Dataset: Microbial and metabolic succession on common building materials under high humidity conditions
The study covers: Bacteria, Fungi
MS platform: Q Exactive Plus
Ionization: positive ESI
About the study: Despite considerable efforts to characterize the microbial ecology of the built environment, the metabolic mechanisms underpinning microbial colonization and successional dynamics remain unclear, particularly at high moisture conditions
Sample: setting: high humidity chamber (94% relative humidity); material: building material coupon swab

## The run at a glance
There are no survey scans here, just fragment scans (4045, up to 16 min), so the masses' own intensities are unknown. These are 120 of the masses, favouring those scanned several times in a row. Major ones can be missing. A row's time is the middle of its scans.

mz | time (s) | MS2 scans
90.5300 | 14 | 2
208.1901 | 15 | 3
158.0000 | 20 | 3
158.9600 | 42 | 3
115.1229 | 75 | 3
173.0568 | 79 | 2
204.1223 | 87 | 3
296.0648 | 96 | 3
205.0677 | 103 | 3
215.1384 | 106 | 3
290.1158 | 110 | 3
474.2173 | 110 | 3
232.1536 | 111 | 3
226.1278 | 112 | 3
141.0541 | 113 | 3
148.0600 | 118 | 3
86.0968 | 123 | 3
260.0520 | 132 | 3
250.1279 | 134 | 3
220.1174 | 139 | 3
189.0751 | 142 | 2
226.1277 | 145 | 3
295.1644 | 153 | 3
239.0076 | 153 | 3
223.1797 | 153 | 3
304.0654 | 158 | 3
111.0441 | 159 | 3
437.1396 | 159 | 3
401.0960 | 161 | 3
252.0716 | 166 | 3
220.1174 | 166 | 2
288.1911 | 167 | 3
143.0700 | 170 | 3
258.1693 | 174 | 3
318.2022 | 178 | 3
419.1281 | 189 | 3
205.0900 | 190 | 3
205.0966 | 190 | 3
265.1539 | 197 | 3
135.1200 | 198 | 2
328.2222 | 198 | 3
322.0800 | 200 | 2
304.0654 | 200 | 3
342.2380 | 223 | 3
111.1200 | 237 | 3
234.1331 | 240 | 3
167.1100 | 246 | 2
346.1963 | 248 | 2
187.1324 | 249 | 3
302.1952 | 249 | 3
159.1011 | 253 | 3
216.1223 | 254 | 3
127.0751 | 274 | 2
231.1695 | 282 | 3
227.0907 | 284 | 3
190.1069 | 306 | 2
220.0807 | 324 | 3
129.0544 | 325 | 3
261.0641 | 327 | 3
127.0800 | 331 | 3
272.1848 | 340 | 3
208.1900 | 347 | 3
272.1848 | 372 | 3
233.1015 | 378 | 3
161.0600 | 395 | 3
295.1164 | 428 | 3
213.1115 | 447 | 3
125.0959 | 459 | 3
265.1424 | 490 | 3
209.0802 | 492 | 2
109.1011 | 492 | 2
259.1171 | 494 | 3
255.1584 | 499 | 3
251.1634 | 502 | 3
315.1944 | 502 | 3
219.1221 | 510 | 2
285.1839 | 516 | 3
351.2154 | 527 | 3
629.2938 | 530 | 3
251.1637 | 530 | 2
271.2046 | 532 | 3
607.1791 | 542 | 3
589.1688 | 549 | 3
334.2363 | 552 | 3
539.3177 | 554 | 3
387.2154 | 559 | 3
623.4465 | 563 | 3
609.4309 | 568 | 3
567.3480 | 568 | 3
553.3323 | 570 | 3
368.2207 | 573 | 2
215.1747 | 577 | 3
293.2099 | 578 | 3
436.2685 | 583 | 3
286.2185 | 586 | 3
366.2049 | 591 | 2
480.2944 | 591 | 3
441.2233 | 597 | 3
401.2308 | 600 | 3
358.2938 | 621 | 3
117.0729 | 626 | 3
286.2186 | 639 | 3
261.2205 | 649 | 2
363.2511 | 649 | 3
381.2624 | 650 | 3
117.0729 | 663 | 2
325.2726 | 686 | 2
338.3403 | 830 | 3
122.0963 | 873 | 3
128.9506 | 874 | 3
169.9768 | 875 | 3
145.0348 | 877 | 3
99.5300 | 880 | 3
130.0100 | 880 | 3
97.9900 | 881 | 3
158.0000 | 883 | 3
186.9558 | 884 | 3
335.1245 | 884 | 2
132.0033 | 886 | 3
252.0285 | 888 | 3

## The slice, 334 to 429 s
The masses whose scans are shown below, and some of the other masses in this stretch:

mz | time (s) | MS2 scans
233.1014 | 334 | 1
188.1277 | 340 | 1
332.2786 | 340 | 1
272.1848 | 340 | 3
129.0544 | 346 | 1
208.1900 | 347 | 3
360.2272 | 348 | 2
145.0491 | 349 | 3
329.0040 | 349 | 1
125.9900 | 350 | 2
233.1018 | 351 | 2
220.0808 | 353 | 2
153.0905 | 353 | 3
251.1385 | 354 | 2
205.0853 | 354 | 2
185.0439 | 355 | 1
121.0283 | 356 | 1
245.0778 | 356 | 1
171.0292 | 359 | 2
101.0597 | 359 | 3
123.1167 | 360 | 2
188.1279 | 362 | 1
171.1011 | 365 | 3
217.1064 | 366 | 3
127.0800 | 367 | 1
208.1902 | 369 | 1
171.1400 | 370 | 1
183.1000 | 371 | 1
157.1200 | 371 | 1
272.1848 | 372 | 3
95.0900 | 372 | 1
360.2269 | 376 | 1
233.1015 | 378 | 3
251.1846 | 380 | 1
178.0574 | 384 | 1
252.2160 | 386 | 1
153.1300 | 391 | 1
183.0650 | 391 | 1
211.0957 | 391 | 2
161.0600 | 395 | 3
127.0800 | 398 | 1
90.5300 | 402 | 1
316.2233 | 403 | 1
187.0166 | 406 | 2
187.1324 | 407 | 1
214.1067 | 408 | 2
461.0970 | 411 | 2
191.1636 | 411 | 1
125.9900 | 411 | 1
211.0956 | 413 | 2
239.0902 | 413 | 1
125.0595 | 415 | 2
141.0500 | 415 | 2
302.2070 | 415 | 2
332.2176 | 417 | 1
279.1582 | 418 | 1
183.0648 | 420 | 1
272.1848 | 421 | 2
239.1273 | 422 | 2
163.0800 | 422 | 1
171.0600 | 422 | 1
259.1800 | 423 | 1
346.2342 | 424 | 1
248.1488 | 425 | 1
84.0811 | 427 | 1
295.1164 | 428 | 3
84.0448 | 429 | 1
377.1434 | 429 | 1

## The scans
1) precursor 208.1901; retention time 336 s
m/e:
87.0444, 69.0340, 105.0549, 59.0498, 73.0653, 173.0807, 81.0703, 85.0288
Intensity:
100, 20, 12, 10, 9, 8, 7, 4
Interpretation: Fragments: 105.0549 C4H9O3+, 87.0444 C4H7O2+, 69.0340 C4H5O+, 59.0498 C3H7O+. Ion formula probably C10H26NO3+.

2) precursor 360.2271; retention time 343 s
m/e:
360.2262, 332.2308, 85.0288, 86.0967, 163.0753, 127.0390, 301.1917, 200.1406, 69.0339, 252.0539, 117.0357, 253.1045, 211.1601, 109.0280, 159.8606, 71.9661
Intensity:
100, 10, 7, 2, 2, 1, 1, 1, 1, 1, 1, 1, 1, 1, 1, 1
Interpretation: Low-mass fragments fit 127.0390 C6H7O3+, 86.0967 C5H12N+, 85.0288 C4H5O2+, 69.0339 C4H5O+. Commonly read as 86.0967 (leucine or isoleucine immonium), though other structures fit. No confident formula. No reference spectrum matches.

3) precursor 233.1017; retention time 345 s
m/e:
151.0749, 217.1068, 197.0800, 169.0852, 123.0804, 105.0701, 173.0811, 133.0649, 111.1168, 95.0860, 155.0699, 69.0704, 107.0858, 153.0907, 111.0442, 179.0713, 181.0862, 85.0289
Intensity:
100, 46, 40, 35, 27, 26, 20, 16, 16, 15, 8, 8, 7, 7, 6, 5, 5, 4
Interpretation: Fragments: 197.0800 C10H13O4+, 169.0852 C9H13O3+, 151.0749 C9H11O2+, 123.0804 C8H11O+. Likely formula C10H16O6 ([M+H]+, ion C10H17O6+).

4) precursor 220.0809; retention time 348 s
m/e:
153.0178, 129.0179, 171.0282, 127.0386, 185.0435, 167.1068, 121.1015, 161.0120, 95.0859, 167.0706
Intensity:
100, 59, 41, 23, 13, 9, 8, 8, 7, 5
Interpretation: Fragment formulas: 171.0282 C7H7O5+, 153.0178 C7H5O4+, 129.0179 C5H5O4+. Likely formula C8H10O6 ([M+NH4]+, ion C8H14NO6+).
Possible structures for C8H10O6 [M+NH4]+ (probability):
  7-methoxy-3,5,7-trioxoheptanoic acid, COC(=O)CC(=O)CC(=O)CC(=O)O: 8%
  dimethyl 3,4-dioxohexanedioate, COC(=O)CC(=O)C(=O)CC(=O)OC: 6%
  methyl 2-(4-hydroxy-3-methoxy-5-oxo-2H-furan-2-yl)acetate, COC(=O)CC1OC(=O)C(O)=C1OC: 4%
  COC(=O)CC1(O)OC(=O)C=C1OC (in silico): 3%
  something else: 79%

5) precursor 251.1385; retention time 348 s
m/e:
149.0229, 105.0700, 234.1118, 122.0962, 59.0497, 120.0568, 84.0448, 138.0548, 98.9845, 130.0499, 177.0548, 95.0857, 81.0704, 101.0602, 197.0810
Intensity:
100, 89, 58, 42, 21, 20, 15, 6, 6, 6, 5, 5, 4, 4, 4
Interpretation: Likely formula C13H18N2O3 ([M+H]+, ion C13H19N2O3+). Likely class: Carboxylic acids and derivatives.
Possible structures for C13H18N2O3 [M+H]+ (probability):
  2-amino-5-oxo-5-(2-phenylethylamino)pentanoic acid, NC(CCC(=O)NCCc1ccccc1)C(=O)O (in silico): 12%
  something else: 88%

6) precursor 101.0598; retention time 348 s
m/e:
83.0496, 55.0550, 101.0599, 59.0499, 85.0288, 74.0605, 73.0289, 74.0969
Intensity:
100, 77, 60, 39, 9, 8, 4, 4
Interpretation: Peaks explained: 83.0496 C5H7O+, 55.0550 C4H7+. The ion is C5H9O2+.

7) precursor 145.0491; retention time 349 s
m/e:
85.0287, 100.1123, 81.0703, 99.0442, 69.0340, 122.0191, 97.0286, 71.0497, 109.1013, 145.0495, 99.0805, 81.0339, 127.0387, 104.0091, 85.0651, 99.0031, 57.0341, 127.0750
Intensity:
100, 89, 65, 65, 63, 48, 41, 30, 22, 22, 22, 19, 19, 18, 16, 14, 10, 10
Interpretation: Fragments: 99.0442 C5H7O2+, 85.0287 C4H5O2+, 69.0340 C4H5O+. The ion is C6H9O4+.

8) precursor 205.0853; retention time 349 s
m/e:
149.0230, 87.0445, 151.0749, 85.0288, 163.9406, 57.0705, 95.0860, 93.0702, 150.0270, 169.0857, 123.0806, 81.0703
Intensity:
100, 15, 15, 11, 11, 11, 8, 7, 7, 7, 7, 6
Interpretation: Fragment formulas: 151.0749 C9H11O2+, 149.0230 C8H5O3+, 93.0702 C7H9+, 87.0445 C4H7O2+, 85.0288 C4H5O2+, 57.0705 C4H9+. The ion is C12H13O3+.

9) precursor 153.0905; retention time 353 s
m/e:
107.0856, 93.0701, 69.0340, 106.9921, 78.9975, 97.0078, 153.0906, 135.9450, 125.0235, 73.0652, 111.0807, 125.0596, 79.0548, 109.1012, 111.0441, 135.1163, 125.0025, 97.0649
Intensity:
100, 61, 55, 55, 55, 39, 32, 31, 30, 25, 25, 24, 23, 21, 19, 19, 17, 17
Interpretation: Fragment formulas: 107.0856 C8H11+, 93.0701 C7H9+. The ion is C9H13O2+.

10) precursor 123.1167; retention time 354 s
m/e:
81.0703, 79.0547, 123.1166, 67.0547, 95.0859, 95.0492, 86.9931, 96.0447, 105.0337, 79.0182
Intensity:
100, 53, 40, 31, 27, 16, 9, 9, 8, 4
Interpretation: The ion is C9H15+. Possibly formed in the source.

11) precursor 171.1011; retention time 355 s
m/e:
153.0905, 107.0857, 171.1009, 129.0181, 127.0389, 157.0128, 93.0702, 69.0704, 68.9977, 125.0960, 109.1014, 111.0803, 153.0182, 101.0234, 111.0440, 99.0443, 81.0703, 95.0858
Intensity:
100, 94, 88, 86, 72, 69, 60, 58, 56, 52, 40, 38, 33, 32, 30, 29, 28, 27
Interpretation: Likely formula C9H14O3 ([M+H]+, ion C9H15O3+).

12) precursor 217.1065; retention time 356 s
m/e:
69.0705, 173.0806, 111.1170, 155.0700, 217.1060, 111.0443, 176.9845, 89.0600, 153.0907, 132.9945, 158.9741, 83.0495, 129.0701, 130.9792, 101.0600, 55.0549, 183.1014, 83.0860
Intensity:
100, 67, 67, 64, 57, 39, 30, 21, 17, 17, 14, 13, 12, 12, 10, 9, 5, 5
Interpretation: Fragments: 173.0806 C8H13O4+, 155.0700 C8H11O3+, 111.1170 C8H15+, 69.0705 C5H9+. The ion is C10H17O5+.

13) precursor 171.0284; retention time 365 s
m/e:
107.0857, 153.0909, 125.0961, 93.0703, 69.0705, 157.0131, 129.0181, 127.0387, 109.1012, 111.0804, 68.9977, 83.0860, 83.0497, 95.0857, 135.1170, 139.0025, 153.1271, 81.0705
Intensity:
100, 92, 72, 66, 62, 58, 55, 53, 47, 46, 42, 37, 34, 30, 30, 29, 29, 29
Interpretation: Mass differences fit CH4O to 139.0025, C2H2O to 129.0181, CO2 to 127.0387. Fragments: 157.0131 C6H5O5+, 129.0181 C5H5O4+, 127.0387 C6H7O3+. Likely formula C7H6O5 ([M+H]+, ion C7H7O5+). Much of the strong signal is not assigned to this ion.

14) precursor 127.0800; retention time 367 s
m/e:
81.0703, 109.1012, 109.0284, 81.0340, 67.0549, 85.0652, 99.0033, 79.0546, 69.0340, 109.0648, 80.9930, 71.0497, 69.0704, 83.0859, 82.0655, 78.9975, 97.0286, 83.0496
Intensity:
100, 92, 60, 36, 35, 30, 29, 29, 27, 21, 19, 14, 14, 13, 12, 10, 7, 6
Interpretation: No confident formula. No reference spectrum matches.

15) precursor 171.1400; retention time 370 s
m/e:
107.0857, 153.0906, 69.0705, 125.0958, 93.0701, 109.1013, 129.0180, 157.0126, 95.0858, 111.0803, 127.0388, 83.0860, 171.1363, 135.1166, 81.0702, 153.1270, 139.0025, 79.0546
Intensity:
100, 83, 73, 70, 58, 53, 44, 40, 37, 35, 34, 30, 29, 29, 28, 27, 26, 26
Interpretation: Low-mass fragments fit 109.1013 C8H13+, 95.0858 C7H11+, 83.0860 C6H11+, 81.0702 C6H9+, 69.0705 C5H9+. No confident formula. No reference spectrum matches.

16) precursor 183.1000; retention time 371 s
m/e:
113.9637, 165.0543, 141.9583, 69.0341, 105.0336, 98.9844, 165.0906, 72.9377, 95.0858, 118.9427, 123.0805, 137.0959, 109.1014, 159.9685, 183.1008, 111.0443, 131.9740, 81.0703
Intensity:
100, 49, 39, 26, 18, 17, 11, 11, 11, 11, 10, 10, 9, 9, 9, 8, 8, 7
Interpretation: Mass differences fit H2O to 165.0906. Likely formula C10H14O3 ([M+H]+, ion C10H15O3+). Much of the strong signal is not assigned to this ion.

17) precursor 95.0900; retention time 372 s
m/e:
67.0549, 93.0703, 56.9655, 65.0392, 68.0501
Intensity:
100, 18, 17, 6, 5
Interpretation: No confident formula. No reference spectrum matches.

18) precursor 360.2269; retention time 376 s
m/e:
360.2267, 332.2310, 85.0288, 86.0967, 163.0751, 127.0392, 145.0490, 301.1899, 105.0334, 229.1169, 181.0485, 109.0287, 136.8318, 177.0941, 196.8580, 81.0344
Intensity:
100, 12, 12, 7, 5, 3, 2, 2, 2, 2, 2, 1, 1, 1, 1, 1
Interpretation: Low-mass fragments fit 127.0392 C6H7O3+, 109.0287 C6H5O2+, 86.0967 C5H12N+, 85.0288 C4H5O2+, 81.0344 C5H5O+. Commonly read as 86.0967 (leucine or isoleucine immonium), though other structures fit. Candidate ion formulas, none certain: C16H36NNaO4P+ 0.11. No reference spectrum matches.

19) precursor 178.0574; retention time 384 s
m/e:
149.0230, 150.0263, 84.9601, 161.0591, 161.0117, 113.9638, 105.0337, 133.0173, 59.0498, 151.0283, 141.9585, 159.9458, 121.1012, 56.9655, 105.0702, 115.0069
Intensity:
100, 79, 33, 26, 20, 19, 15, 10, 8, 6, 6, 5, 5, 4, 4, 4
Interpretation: Mass differences fit C2H4 to 150.0263. Low-mass fragments fit 59.0498 C3H7O+. No confident formula. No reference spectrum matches.

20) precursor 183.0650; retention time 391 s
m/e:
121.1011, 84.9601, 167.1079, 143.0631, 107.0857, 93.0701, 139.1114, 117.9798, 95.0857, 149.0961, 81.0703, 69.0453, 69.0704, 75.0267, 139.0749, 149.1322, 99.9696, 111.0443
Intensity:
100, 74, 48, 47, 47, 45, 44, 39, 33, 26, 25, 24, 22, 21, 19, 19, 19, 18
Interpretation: Mass differences fit CO2 to 139.0749. Fragment formulas: 95.0857 C7H11+, 93.0701 C7H9+, 81.0703 C6H9+. Likely formula C9H10O4 ([M+H]+, ion C9H11O4+). Much of the strong signal is not assigned to this ion.

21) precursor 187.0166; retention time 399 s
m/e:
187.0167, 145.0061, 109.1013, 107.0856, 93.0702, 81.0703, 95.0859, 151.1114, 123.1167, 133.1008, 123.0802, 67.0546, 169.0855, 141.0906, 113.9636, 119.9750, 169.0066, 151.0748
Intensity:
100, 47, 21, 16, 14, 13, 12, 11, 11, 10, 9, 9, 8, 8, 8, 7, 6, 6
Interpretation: Mass differences fit H2O to 169.0066, C2H2O to 145.0061. Fragment formulas: 145.0061 C4H5N2O2S+, 113.9636 C3NO2S+, 67.0546 C5H7+. Tentatively 2-acetamido-1,3-thiazole-4-carboxylic acid, CC(=O)Nc1nc(C(=O)O)cs1 or a related isomer (C6H6N2O3S, [M+H]+).

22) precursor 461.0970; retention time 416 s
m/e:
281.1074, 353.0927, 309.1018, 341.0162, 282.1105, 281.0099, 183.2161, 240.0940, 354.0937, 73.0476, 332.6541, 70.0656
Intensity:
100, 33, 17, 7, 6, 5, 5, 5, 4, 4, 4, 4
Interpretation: Candidate ion formulas, none certain: C14H26N2O11PS+ 0.38; C16H21N4O10S+ 0.11. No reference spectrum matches.

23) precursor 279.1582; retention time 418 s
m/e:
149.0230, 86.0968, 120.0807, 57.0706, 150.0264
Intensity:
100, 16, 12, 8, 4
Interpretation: Low-mass fragments fit 120.0807 C8H10N+, 86.0968 C5H12N+, 57.0706 C4H9+. Commonly read as 86.0968 (leucine or isoleucine immonium), though other structures fit. No confident formula. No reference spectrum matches.

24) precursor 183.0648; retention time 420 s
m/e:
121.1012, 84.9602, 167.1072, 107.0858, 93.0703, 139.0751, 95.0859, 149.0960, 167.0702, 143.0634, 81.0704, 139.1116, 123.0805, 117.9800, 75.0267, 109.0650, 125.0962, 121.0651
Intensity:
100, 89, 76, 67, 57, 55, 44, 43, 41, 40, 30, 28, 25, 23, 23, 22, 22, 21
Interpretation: Mass differences fit CO2 to 139.0751, C2H2O3 to 109.0650. Peaks explained: 139.0751 C8H11O2+, 93.0703 C7H9+. Likely formula C9H10O4 ([M+H]+, ion C9H11O4+). Much of the strong signal is not assigned to this ion.

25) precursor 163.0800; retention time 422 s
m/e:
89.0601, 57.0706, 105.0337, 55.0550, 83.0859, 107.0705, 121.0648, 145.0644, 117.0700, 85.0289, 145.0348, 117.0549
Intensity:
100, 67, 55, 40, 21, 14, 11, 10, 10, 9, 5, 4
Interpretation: Low-mass fragments fit 89.0601 C4H9O2+, 83.0859 C6H11+, 57.0706 C4H9+, 55.0550 C4H7+. Commonly read as 89.0601 (polyethylene glycol unit), though other structures fit. No confident formula. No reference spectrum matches.

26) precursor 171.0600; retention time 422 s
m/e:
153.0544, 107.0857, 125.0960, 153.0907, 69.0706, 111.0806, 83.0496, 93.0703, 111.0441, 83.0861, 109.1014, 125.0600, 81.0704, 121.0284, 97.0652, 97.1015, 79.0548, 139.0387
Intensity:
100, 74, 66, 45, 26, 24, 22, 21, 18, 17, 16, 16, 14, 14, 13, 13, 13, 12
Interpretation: Low-mass fragments fit 111.0806 C7H11O+, 93.0703 C7H9+, 83.0861 C6H11+, 83.0496 C5H7O+, 69.0706 C5H9+. No confident formula. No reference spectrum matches.

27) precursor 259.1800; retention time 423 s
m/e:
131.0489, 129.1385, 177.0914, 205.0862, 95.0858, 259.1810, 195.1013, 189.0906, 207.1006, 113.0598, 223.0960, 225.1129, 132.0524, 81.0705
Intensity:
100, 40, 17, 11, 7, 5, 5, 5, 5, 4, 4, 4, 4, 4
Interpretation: Fragment formulas: 131.0489 C9H7O+, 129.1385 C7H17N2+, 95.0858 C7H11+. Ion formula probably C16H23N2O+. Likely class: Cinnamic acids and derivatives.
Possible structures for C16H22N2O [M+H]+ (probability):
  CC1CN(C(=O)C=Cc2ccccc2)C(C)CN1C: 38%
  something else: 62%

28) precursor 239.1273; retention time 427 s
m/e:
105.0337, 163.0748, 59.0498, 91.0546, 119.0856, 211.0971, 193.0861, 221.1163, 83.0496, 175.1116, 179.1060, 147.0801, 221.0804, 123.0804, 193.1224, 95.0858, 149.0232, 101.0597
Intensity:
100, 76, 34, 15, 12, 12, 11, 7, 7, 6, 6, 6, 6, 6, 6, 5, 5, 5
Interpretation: Peaks explained: 163.0748 C10H11O2+, 105.0337 C7H5O+, 59.0498 C3H7O+. Likely formula C13H18O4 ([M+H]+, ion C13H19O4+).
Possible structures for C13H18O4 [M+H]+ (probability):
  2-[2-(2-methoxyethoxy)ethoxy]-1-phenylethanone, COCCOCCOCC(=O)c1ccccc1: 14%
  1-(2-hydroxypropoxy)propan-2-yl benzoate, CC(O)COCC(C)OC(=O)c1ccccc1: 9%
  something else: 77%

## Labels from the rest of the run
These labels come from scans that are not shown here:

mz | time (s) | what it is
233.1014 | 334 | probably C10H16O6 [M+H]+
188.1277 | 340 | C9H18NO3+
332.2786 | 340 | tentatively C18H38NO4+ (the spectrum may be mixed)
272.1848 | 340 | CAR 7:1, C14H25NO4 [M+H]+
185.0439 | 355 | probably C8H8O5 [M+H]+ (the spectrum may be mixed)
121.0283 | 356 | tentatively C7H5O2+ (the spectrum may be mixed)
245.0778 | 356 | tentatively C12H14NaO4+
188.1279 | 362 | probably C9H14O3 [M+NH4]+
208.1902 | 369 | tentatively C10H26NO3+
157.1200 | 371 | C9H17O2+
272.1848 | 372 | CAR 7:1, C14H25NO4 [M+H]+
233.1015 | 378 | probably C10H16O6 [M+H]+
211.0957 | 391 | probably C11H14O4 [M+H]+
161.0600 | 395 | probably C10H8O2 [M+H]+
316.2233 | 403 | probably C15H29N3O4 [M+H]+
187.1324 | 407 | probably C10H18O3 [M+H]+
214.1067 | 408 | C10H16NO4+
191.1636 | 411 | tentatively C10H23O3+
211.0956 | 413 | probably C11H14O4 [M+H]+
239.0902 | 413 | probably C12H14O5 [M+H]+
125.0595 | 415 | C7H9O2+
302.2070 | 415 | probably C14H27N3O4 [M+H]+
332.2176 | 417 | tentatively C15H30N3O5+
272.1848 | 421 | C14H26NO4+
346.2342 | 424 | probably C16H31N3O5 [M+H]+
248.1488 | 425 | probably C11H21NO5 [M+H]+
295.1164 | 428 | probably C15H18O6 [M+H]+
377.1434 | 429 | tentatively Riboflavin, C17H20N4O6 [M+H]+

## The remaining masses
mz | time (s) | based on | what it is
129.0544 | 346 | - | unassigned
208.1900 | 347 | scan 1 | tentatively C10H26NO3+
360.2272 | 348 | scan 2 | unassigned
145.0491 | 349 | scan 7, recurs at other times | C6H9O4+ (perhaps background, or a peak's tail)
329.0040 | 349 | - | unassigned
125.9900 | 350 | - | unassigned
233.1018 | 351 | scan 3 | probably C10H16O6 [M+H]+
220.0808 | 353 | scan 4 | probably C8H10O6 [M+NH4]+
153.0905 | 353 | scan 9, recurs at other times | C9H13O2+ (perhaps background, or a peak's tail)
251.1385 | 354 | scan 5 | probably C13H18N2O3 [M+H]+
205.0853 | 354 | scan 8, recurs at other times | C12H13O3+ (perhaps background, or a peak's tail)
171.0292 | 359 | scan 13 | probably C7H6O5 [M+H]+ (the spectrum may be mixed)
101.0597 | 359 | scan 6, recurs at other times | C5H9O2+ (perhaps background, or a peak's tail)
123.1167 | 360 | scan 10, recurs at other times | probably C9H15+ (perhaps background, or a peak's tail)
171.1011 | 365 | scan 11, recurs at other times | probably C9H14O3 [M+H]+ (perhaps background, or a peak's tail)
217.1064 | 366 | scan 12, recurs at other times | C10H17O5+ (perhaps background, or a peak's tail)
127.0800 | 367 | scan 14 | unassigned
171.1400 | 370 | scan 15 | unassigned
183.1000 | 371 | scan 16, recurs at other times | probably C10H14O3 [M+H]+ (the spectrum may be mixed) (perhaps background, or a peak's tail)
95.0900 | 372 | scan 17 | unassigned
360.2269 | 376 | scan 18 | unassigned
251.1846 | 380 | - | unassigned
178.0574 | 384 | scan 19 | unassigned
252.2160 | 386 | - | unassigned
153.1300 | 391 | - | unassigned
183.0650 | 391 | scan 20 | probably C9H10O4 [M+H]+ (the spectrum may be mixed)
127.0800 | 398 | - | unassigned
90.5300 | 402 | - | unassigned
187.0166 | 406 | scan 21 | tentatively 2-acetamido-1,3-thiazole-4-carboxylic acid or an isomer, C6H6N2O3S [M+H]+
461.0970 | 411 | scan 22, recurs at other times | unassigned (perhaps background, or a peak's tail)
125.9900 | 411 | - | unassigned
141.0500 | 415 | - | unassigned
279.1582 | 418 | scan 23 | unassigned
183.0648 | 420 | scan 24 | probably C9H10O4 [M+H]+ (the spectrum may be mixed)
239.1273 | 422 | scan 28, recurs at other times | probably C13H18O4 [M+H]+ (perhaps background, or a peak's tail)
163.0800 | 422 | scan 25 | unassigned
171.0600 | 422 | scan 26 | unassigned
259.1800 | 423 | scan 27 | tentatively C16H23N2O+
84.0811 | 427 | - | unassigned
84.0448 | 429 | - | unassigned